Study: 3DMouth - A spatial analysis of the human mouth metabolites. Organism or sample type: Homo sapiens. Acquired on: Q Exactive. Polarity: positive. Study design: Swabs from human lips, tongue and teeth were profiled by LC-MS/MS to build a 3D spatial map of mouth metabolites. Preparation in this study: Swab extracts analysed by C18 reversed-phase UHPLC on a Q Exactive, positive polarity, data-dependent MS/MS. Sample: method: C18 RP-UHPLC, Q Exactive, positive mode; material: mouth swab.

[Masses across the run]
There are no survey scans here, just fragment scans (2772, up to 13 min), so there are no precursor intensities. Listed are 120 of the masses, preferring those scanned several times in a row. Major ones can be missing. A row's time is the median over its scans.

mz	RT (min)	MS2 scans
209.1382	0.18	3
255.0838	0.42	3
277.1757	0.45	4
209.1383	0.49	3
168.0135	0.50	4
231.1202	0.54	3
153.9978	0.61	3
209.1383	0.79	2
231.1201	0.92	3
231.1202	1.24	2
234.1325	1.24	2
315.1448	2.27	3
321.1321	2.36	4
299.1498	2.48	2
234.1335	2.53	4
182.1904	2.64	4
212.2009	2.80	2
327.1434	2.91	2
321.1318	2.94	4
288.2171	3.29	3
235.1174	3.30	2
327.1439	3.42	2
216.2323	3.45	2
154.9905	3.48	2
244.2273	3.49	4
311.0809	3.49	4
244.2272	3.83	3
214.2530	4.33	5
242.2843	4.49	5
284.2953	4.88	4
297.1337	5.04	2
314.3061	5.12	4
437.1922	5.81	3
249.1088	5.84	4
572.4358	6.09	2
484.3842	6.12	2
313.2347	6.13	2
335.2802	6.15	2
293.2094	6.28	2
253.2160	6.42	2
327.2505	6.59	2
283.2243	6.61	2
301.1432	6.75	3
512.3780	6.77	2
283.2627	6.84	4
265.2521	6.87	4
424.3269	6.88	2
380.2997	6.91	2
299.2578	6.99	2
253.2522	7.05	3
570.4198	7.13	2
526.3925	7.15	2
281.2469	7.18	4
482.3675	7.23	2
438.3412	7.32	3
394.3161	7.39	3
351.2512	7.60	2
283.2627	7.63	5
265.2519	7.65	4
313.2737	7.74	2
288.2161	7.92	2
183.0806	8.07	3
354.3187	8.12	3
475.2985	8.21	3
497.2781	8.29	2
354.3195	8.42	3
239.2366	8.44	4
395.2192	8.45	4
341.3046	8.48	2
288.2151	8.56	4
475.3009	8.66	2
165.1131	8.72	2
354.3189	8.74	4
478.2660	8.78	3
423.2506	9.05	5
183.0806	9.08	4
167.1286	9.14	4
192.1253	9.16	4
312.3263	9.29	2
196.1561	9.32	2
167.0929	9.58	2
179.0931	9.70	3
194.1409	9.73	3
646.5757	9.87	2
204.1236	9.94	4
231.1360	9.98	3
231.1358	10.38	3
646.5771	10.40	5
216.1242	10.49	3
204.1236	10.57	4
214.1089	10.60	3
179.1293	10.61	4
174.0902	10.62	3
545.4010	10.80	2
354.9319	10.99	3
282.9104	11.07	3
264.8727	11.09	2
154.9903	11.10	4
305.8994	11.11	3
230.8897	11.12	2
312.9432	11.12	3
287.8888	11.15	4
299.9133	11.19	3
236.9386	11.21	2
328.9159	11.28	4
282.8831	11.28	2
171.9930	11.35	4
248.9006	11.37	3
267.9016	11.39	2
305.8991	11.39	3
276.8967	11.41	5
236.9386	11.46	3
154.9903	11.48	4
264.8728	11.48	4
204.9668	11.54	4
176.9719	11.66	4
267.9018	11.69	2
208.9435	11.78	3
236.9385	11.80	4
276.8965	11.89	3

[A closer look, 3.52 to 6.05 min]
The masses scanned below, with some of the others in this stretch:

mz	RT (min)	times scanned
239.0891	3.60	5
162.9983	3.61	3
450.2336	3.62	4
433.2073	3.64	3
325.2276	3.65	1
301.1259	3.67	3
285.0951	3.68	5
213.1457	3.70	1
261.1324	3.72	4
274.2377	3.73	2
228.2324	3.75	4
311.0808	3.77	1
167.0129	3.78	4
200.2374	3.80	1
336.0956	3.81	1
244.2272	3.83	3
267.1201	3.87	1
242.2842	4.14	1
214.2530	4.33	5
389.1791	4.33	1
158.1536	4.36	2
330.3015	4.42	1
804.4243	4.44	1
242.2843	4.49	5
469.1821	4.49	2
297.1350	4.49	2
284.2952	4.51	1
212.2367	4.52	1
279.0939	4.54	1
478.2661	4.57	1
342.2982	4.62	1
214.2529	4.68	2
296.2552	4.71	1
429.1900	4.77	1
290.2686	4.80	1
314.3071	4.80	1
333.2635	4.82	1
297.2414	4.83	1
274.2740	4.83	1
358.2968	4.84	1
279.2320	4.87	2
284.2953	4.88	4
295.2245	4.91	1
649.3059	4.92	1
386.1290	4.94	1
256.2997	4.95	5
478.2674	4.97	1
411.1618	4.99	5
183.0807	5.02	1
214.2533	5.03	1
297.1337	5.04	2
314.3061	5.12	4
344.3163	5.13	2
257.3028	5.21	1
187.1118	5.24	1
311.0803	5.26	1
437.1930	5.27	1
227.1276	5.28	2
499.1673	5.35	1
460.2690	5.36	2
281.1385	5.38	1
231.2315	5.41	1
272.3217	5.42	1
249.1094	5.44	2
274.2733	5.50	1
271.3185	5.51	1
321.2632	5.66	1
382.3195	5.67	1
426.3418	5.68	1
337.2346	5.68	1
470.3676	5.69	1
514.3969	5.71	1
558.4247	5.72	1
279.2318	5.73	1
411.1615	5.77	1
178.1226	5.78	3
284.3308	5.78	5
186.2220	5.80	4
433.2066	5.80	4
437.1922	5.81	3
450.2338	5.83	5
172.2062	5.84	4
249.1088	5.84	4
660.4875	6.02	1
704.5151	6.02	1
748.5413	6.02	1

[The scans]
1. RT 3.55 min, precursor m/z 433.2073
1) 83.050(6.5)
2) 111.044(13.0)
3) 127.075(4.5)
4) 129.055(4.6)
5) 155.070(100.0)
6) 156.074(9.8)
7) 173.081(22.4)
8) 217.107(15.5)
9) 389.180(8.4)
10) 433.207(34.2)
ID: Tentatively 1,4,7,14,17,20-hexaoxacyclohexacosane-8,13,21,26-tetrone, O=C1CCCCC(=O)OCCOCCOC(=O)CCCCC(=O)OCCOCCO1 (C20H32O10, [M+H]+). Class: Carboxylic acids and derivatives.
Candidates for C20H32O10 [M+H]+, with the chance of each:
  1,4,7,14,17,20-hexaoxacyclohexacosane-8,13,21,26-tetrone, O=C1CCCCC(=O)OCCOCCOC(=O)CCCCC(=O)OCCOCCO1 0.67
  not listed 0.33
Assigned peaks:
  433.207 C20H33O10+ (precursor)
  389.180 C18H29O9+
  217.107 C10H17O5+
  173.081 C8H13O4+
  155.070 C8H11O3+
  129.055 C6H9O3+
  127.075 C7H11O2+
  111.044 C6H7O2+
  83.050 C5H7O+

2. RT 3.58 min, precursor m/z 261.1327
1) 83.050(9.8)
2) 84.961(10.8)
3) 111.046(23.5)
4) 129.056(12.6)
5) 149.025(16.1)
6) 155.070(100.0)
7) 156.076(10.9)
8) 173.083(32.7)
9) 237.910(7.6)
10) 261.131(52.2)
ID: Likely magnesium adduct ion: MgC12H19N3O2+.

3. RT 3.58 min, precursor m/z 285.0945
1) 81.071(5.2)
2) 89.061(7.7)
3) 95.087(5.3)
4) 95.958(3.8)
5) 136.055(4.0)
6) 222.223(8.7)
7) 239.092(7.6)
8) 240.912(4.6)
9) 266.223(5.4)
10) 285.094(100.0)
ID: Best ion formula, uncertain: C11H18NaO7+. Another ion of the same compound would help confirm this.
Assigned peaks:
  285.094 C11H18NaO7+ (precursor)
  239.092 C10H16NaO5+
  95.087 C7H11+
  89.061 C4H9O2+
  81.071 C6H9+

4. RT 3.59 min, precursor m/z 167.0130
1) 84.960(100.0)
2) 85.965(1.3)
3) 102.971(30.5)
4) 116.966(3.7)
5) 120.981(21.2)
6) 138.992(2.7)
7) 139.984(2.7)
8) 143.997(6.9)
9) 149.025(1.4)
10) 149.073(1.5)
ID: Reads as inorganic or metal-containing ion.

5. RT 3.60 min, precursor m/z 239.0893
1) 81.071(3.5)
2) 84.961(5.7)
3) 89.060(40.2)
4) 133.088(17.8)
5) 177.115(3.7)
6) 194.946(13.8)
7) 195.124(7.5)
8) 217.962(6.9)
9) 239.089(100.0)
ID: Tentatively Lactone G (AA-DEG), O=C1CCCCC(=O)OCCOCCO1 (C10H16O5, [M+Na]+). Another ion of the same compound would help confirm this.
Assigned peaks:
  239.089 C10H16NaO5+ (precursor)
  133.088 C6H13O3+
  89.060 C4H9O2+
  81.071 C6H9+

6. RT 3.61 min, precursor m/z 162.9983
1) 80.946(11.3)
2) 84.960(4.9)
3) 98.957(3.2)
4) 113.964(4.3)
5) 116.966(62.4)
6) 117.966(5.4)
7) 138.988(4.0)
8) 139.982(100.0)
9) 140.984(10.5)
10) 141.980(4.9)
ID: Reads as inorganic or metal-containing ion.

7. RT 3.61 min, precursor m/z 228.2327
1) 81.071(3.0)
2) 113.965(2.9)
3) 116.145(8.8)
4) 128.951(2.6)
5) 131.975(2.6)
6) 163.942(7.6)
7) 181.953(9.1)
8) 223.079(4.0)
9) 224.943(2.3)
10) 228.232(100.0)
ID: C14H30NO+; most likely C14H29NO as [M+H]+. No structure assigned.

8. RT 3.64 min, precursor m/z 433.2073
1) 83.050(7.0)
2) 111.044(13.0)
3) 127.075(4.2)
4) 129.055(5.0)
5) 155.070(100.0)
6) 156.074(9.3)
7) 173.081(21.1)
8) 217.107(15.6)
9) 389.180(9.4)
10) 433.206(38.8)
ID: Tentatively 1,4,7,14,17,20-hexaoxacyclohexacosane-8,13,21,26-tetrone, O=C1CCCCC(=O)OCCOCCOC(=O)CCCCC(=O)OCCOCCO1 (C20H32O10, [M+H]+).
Candidates for C20H32O10 [M+H]+, with the chance of each:
  1,4,7,14,17,20-hexaoxacyclohexacosane-8,13,21,26-tetrone, O=C1CCCCC(=O)OCCOCCOC(=O)CCCCC(=O)OCCOCCO1 0.67
  not listed 0.33
Assigned peaks:
  433.206 C20H33O10+ (precursor)
  389.180 C18H29O9+
  217.107 C10H17O5+
  173.081 C8H13O4+
  155.070 C8H11O3+
  129.055 C6H9O3+
  127.075 C7H11O2+
  111.044 C6H7O2+
  83.050 C5H7O+

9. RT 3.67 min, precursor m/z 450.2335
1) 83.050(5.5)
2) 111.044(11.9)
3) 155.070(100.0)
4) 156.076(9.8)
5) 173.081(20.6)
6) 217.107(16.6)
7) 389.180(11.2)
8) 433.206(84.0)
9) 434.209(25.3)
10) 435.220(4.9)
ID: Likely 1,4,7,14,17,20-hexaoxacyclohexacosane-8,13,21,26-tetrone, O=C1CCCCC(=O)OCCOCCOC(=O)CCCCC(=O)OCCOCCO1 (C20H32O10, [M+NH4]+).
Candidates for C20H32O10 [M+NH4]+, with the chance of each:
  1,4,7,14,17,20-hexaoxacyclohexacosane-8,13,21,26-tetrone, O=C1CCCCC(=O)OCCOCCOC(=O)CCCCC(=O)OCCOCCO1 0.74
  not listed 0.26
Assigned peaks:
  433.206 C20H33O10+
  389.180 C18H29O9+
  217.107 C10H17O5+
  173.081 C8H13O4+
  155.070 C8H11O3+
  111.044 C6H7O2+
  83.050 C5H7O+

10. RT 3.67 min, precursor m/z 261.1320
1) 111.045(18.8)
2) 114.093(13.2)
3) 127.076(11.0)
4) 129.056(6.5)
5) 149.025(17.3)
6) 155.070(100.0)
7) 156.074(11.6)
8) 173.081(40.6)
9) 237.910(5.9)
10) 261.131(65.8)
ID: Likely magnesium adduct ion: MgC12H19N3O2+.

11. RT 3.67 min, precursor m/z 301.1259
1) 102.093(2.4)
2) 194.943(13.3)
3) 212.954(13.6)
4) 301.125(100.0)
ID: Best ion formula, uncertain: C12H22NaO7+. Another ion of the same compound would help confirm this.

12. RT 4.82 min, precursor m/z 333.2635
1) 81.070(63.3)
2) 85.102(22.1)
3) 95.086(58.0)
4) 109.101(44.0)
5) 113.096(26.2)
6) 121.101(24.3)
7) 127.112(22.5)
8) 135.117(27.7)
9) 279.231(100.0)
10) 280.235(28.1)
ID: C18H37O5+; most likely C18H36O5 as [M+H]+. No structure assigned.
Candidates for C18H36O5 [M+H]+, with the chance of each:
  9,11,12-trihydroxyoctadecanoic acid, CCCCCCC(O)C(O)CC(O)CCCCCCCC(=O)O 0.09
  10,11,12-trihydroxyoctadecanoic acid, CCCCCCC(O)C(O)C(O)CCCCCCCCC(=O)O 0.06
  9,10,12-trihydroxyoctadecanoic acid, CCCCCCC(O)CC(O)C(O)CCCCCCCC(=O)O 0.05
  not listed 0.80
Assigned peaks:
  279.231 C18H31O2+
  135.117 C10H15+
  127.112 C8H15O+
  121.101 C9H13+
  113.096 C7H13O+
  109.101 C8H13+
  95.086 C7H11+
  85.102 C6H13+
  81.070 C6H9+

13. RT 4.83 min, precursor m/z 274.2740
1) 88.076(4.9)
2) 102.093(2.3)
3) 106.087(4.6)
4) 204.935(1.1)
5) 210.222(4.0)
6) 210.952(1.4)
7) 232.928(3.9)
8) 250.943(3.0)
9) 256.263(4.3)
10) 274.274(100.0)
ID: Composition C16H36NO2+; not identified further. This scan alone may not settle the call.
Assigned peaks:
  274.274 C16H36NO2+ (precursor)
  256.263 C16H34NO+
  210.222 C14H28N+

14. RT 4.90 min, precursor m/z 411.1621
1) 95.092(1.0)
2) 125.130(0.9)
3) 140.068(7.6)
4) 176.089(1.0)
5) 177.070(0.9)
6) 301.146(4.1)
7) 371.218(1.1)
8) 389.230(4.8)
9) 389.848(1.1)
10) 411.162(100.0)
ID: Composition C18H28NaO9+; not identified further. Another ion of the same compound would help confirm this.

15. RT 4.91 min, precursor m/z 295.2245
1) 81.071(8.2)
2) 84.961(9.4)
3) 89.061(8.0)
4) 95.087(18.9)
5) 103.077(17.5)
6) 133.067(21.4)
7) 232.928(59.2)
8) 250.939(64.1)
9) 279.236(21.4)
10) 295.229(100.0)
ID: Composition C18H31O3+; not identified further. This scan alone may not settle the call.

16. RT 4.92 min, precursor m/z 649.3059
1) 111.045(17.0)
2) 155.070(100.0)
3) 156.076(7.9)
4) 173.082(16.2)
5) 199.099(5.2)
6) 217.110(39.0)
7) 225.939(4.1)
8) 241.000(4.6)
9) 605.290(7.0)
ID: Best ion formula, uncertain: C30H49O15+.
Candidates for C30H48O15 [M+H]+, with the chance of each:
  O=C1CCCCC(=O)OCCOCCOC(=O)CCCCC(=O)OCCOCCOC(=O)CCCCC(=O)OCCOCCO1 (in silico) 0.22
  not listed 0.78
Assigned peaks:
  241.000 C9H5O8+
  199.099 C10H15O4+
  173.082 C8H13O4+
  155.070 C8H11O3+
  111.045 C6H7O2+

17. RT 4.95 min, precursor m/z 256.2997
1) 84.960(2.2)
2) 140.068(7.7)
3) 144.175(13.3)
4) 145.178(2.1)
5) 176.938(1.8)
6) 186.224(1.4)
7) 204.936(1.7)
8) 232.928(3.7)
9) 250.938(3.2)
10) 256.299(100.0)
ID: Composition C17H38N+; not identified further. This scan alone may not settle the call.

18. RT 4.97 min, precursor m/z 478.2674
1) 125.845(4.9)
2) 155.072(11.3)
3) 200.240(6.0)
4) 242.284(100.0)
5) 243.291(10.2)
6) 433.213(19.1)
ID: Best ion formula, uncertain: C22H40NO10+. This scan alone may not settle the call.
Assigned peaks:
  433.213 C20H33O10+
  242.284 C16H36N+
  200.240 C13H30N+
  155.072 C8H11O3+

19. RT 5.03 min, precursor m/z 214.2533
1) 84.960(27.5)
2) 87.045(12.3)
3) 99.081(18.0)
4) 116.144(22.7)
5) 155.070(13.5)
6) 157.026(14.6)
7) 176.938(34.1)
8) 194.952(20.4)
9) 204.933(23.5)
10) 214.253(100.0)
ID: Best ion formula, uncertain: C14H32N+. The call may need more than this one scan.

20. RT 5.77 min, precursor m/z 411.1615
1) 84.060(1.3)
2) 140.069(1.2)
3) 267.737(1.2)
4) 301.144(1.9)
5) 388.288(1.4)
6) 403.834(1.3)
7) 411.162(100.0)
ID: Composition C18H28NaO9+; not identified further. Another ion of the same compound would help confirm this.

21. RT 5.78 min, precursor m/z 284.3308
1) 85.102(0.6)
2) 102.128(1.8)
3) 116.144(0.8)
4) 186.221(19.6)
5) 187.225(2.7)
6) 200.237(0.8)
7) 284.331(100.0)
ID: Best ion formula, uncertain: C19H42N+.
Assigned peaks:
  284.331 C19H42N+ (precursor)
  200.237 C13H30N+
  186.221 C12H28N+
  102.128 C6H16N+

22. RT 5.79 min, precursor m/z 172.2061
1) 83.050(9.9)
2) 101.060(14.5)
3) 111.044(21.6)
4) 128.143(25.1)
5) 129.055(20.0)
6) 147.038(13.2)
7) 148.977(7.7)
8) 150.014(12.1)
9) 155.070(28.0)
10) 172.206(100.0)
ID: Best ion formula, uncertain: C11H26N+. The call may need more than this one scan.

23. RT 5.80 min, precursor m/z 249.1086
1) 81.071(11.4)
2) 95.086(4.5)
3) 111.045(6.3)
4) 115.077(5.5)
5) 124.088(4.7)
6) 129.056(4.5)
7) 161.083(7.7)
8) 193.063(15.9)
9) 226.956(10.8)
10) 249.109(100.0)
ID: Best ion formula, uncertain: C12H18NaO4+. This scan alone may not settle the call.
Assigned peaks:
  249.109 C12H18NaO4+ (precursor)
  161.083 C7H13O4+
  129.056 C6H9O3+
  115.077 C6H11O2+
  111.045 C6H7O2+
  95.086 C7H11+
  81.071 C6H9+

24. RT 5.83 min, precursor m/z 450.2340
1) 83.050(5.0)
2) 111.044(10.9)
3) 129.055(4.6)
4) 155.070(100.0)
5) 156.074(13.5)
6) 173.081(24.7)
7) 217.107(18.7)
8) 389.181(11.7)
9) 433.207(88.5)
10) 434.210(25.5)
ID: Likely 1,4,7,14,17,20-hexaoxacyclohexacosane-8,13,21,26-tetrone, O=C1CCCCC(=O)OCCOCCOC(=O)CCCCC(=O)OCCOCCO1 (C20H32O10, [M+NH4]+). Class: Carboxylic acids and derivatives.
Candidates for C20H32O10 [M+NH4]+, with the chance of each:
  1,4,7,14,17,20-hexaoxacyclohexacosane-8,13,21,26-tetrone, O=C1CCCCC(=O)OCCOCCOC(=O)CCCCC(=O)OCCOCCO1 0.74
  not listed 0.26
Assigned peaks:
  433.207 C20H33O10+
  389.181 C18H29O9+
  217.107 C10H17O5+
  173.081 C8H13O4+
  155.070 C8H11O3+
  129.055 C6H9O3+
  111.044 C6H7O2+
  83.050 C5H7O+

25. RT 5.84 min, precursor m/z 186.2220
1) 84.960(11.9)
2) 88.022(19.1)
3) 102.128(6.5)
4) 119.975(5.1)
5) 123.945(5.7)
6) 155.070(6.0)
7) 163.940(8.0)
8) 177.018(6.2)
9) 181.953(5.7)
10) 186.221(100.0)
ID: Composition C12H28N+; not identified further. Possibly formed in the source.

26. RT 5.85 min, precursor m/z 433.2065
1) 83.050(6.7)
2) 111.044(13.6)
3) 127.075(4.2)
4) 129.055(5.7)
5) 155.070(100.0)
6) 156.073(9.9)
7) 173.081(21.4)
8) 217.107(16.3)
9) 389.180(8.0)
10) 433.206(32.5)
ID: Tentatively 1,4,7,14,17,20-hexaoxacyclohexacosane-8,13,21,26-tetrone, O=C1CCCCC(=O)OCCOCCOC(=O)CCCCC(=O)OCCOCCO1 (C20H32O10, [M+H]+). Class: Carboxylic acids and derivatives.
Candidates for C20H32O10 [M+H]+, with the chance of each:
  1,4,7,14,17,20-hexaoxacyclohexacosane-8,13,21,26-tetrone, O=C1CCCCC(=O)OCCOCCOC(=O)CCCCC(=O)OCCOCCO1 0.67
  not listed 0.33
Assigned peaks:
  433.206 C20H33O10+ (precursor)
  389.180 C18H29O9+
  217.107 C10H17O5+
  173.081 C8H13O4+
  155.070 C8H11O3+
  129.055 C6H9O3+
  127.075 C7H11O2+
  111.044 C6H7O2+
  83.050 C5H7O+

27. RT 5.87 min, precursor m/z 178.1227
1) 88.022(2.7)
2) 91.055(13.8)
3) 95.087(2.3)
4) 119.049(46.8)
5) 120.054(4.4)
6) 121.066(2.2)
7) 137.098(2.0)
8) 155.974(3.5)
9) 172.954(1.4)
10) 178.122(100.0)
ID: Composition C11H16NO+; not identified further. This scan alone may not settle the call.
Assigned peaks:
  178.122 C11H16NO+ (precursor)
  137.098 C9H13O+
  121.066 C8H9O+
  119.049 C8H7O+
  95.087 C7H11+
  91.055 C7H7+

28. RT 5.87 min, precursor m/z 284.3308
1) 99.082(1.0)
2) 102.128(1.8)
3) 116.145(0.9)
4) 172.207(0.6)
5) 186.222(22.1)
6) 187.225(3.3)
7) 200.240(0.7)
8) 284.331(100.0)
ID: Best ion formula, uncertain: C19H42N+.
Assigned peaks:
  284.331 C19H42N+ (precursor)
  186.222 C12H28N+
  116.145 C7H18N+
  102.128 C6H16N+

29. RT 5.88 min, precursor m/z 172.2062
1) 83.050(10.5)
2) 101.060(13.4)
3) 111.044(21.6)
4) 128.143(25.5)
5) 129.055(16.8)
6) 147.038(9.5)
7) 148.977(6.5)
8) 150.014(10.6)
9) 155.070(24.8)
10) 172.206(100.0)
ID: Best ion formula, uncertain: C11H26N+. The call may need more than this one scan.

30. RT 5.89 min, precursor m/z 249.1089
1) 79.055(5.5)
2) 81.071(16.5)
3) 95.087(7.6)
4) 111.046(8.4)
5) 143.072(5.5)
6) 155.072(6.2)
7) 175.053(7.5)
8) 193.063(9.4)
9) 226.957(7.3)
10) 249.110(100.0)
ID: Best ion formula, uncertain: C12H18NaO4+. This scan alone may not settle the call.
Assigned peaks:
  249.110 C12H18NaO4+ (precursor)
  155.072 C8H11O3+
  143.072 C7H11O3+
  111.046 C6H7O2+
  95.087 C7H11+
  81.071 C6H9+
  79.055 C6H7+

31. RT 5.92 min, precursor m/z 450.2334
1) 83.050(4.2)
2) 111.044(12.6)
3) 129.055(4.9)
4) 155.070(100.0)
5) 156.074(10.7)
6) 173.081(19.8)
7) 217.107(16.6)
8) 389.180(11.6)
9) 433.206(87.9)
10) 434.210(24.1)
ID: Likely 1,4,7,14,17,20-hexaoxacyclohexacosane-8,13,21,26-tetrone, O=C1CCCCC(=O)OCCOCCOC(=O)CCCCC(=O)OCCOCCO1 (C20H32O10, [M+NH4]+).
Candidates for C20H32O10 [M+NH4]+, with the chance of each:
  1,4,7,14,17,20-hexaoxacyclohexacosane-8,13,21,26-tetrone, O=C1CCCCC(=O)OCCOCCOC(=O)CCCCC(=O)OCCOCCO1 0.74
  not listed 0.26
Assigned peaks:
  433.206 C20H33O10+
  389.180 C18H29O9+
  217.107 C10H17O5+
  173.081 C8H13O4+
  155.070 C8H11O3+
  129.055 C6H9O3+
  111.044 C6H7O2+
  83.050 C5H7O+

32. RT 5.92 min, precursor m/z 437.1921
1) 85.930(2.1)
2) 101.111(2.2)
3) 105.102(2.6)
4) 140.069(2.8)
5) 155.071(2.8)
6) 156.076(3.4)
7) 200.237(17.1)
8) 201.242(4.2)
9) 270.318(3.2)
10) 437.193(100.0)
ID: Best ion formula, uncertain: C24H30NaO6+. This scan alone may not settle the call.

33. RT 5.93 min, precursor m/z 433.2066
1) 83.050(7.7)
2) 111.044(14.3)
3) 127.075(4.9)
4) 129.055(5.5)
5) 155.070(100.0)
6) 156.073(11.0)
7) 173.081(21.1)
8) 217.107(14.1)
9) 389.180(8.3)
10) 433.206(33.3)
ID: Tentatively 1,4,7,14,17,20-hexaoxacyclohexacosane-8,13,21,26-tetrone, O=C1CCCCC(=O)OCCOCCOC(=O)CCCCC(=O)OCCOCCO1 (C20H32O10, [M+H]+). Class: Carboxylic acids and derivatives.
Candidates for C20H32O10 [M+H]+, with the chance of each:
  1,4,7,14,17,20-hexaoxacyclohexacosane-8,13,21,26-tetrone, O=C1CCCCC(=O)OCCOCCOC(=O)CCCCC(=O)OCCOCCO1 0.67
  not listed 0.33
Assigned peaks:
  433.206 C20H33O10+ (precursor)
  389.180 C18H29O9+
  217.107 C10H17O5+
  173.081 C8H13O4+
  155.070 C8H11O3+
  129.055 C6H9O3+
  127.075 C7H11O2+
  111.044 C6H7O2+
  83.050 C5H7O+

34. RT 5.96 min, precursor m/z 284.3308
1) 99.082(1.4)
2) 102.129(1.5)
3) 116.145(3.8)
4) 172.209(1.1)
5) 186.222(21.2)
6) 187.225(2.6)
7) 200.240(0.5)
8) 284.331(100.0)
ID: Best ion formula, uncertain: C19H42N+.
Assigned peaks:
  284.331 C19H42N+ (precursor)
  186.222 C12H28N+
  116.145 C7H18N+
  102.129 C6H16N+

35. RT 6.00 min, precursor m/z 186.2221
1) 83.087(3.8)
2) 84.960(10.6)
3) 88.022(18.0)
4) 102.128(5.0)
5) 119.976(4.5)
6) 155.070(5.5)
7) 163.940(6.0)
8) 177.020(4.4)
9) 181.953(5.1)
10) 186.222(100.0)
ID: Composition C12H28N+; not identified further. Possibly formed in the source.

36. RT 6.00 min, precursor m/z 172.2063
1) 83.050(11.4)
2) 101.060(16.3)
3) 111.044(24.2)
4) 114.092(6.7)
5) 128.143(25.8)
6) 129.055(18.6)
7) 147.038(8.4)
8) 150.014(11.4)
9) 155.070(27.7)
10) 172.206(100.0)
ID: Best ion formula, uncertain: C11H26N+. The call may need more than this one scan.

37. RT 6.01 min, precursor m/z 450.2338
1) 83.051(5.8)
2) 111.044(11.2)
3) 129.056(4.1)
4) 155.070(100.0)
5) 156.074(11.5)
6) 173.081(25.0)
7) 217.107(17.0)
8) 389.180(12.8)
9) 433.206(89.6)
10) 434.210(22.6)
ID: Likely 1,4,7,14,17,20-hexaoxacyclohexacosane-8,13,21,26-tetrone, O=C1CCCCC(=O)OCCOCCOC(=O)CCCCC(=O)OCCOCCO1 (C20H32O10, [M+NH4]+).
Candidates for C20H32O10 [M+NH4]+, with the chance of each:
  1,4,7,14,17,20-hexaoxacyclohexacosane-8,13,21,26-tetrone, O=C1CCCCC(=O)OCCOCCOC(=O)CCCCC(=O)OCCOCCO1 0.74
  not listed 0.26
Assigned peaks:
  433.206 C20H33O10+
  389.180 C18H29O9+
  217.107 C10H17O5+
  173.081 C8H13O4+
  155.070 C8H11O3+
  129.056 C6H9O3+
  111.044 C6H7O2+
  83.051 C5H7O+

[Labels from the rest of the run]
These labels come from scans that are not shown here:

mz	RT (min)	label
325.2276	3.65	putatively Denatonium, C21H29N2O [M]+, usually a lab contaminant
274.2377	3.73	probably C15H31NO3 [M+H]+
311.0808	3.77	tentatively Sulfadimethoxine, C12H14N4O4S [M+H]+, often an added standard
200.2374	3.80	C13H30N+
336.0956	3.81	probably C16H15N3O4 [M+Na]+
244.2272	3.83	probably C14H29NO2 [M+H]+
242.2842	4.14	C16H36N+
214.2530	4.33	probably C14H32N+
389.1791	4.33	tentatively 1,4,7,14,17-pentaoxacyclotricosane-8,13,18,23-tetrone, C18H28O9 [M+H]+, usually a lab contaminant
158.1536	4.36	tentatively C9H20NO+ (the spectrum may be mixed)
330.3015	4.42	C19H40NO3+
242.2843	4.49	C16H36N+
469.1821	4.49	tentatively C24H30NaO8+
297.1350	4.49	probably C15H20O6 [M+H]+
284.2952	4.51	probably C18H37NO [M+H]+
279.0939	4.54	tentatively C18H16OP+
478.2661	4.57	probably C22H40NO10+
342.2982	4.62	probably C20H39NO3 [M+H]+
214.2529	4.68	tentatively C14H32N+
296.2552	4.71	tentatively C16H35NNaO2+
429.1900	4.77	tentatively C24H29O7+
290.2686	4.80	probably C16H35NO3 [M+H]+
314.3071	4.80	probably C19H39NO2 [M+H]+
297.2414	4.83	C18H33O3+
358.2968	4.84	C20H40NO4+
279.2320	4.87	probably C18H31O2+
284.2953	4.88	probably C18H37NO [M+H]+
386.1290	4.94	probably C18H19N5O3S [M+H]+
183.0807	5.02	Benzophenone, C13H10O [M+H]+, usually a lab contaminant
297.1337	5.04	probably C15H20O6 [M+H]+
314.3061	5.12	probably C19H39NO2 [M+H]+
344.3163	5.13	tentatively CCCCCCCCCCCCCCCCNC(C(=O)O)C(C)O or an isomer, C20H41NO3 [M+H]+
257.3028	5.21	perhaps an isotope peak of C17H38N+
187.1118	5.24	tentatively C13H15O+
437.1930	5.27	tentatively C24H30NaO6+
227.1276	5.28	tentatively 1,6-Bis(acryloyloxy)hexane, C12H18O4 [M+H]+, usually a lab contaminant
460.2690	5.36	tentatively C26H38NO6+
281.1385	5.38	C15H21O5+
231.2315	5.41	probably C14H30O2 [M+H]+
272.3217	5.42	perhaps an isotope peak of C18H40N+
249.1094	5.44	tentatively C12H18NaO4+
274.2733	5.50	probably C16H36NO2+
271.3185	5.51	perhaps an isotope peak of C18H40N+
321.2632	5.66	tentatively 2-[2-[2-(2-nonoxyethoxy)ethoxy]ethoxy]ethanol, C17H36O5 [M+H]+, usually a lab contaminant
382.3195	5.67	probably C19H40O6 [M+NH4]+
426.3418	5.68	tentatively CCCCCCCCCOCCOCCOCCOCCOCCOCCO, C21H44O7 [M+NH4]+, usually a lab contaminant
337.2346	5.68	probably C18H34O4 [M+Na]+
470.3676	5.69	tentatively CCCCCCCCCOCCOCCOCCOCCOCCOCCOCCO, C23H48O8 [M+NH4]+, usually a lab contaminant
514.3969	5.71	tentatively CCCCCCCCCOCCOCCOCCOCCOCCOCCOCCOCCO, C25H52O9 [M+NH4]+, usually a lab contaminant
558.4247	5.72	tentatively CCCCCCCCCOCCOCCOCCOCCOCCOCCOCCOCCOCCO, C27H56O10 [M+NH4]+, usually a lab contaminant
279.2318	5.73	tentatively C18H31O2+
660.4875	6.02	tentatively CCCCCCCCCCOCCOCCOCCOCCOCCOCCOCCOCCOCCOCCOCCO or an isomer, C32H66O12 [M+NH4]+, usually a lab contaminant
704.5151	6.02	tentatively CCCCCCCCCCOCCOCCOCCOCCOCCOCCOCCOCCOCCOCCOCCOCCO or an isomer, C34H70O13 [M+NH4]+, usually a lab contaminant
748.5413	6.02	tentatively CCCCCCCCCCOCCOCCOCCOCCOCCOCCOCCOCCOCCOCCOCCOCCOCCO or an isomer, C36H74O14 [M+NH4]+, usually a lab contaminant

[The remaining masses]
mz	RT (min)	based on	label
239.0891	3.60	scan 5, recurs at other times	tentatively Lactone G (AA-DEG), C10H16O5 [M+Na]+, usually a lab contaminant (perhaps background, or a peak's tail)
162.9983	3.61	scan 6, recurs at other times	probably an inorganic or metal-containing ion (perhaps background, or a peak's tail)
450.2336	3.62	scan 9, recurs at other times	likely 1,4,7,14,17,20-hexaoxacyclohexacosane-8,13,21,26-tetrone, C20H32O10 [M+NH4]+, usually a lab contaminant (perhaps background, or a peak's tail)
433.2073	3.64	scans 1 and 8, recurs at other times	tentatively 1,4,7,14,17,20-hexaoxacyclohexacosane-8,13,21,26-tetrone, C20H32O10 [M+H]+, usually a lab contaminant (perhaps background, or a peak's tail)
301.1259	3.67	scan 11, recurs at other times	tentatively C12H22NaO7+ (perhaps background, or a peak's tail)
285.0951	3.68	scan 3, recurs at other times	tentatively C11H18NaO7+ (perhaps background, or a peak's tail)
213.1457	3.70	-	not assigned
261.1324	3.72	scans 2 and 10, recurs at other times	probably a magnesium adduct ion (perhaps background, or a peak's tail)
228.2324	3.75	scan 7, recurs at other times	probably C14H29NO [M+H]+ (perhaps background, or a peak's tail)
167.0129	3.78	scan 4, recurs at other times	probably an inorganic or metal-containing ion (perhaps background, or a peak's tail)
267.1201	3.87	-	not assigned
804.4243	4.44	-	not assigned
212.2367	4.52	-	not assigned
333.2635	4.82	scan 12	probably C18H36O5 [M+H]+
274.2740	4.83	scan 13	probably C16H36NO2+
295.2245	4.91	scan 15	probably C18H31O3+
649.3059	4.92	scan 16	tentatively C30H49O15+
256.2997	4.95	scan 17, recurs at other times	probably C17H38N+ (perhaps background, or a peak's tail)
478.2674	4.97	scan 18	tentatively C22H40NO10+
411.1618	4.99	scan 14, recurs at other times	probably C18H28NaO9+ (perhaps background, or a peak's tail)
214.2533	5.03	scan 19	tentatively C14H32N+
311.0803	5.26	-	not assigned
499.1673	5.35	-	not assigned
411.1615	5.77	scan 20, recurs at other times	probably C18H28NaO9+ (perhaps background, or a peak's tail)
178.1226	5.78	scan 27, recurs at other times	probably C11H16NO+ (perhaps background, or a peak's tail)
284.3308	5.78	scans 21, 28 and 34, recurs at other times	tentatively C19H42N+ (perhaps background, or a peak's tail)
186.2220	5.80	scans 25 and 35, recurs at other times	probably C12H28N+ (perhaps background, or a peak's tail)
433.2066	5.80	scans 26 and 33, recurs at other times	tentatively 1,4,7,14,17,20-hexaoxacyclohexacosane-8,13,21,26-tetrone, C20H32O10 [M+H]+, usually a lab contaminant (perhaps background, or a peak's tail)
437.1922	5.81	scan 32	tentatively C24H30NaO6+
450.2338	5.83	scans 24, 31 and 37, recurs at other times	likely 1,4,7,14,17,20-hexaoxacyclohexacosane-8,13,21,26-tetrone, C20H32O10 [M+NH4]+, usually a lab contaminant (perhaps background, or a peak's tail)
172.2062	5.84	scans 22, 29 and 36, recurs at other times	tentatively C11H26N+ (perhaps background, or a peak's tail)
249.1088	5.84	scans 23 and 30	tentatively C12H18NaO4+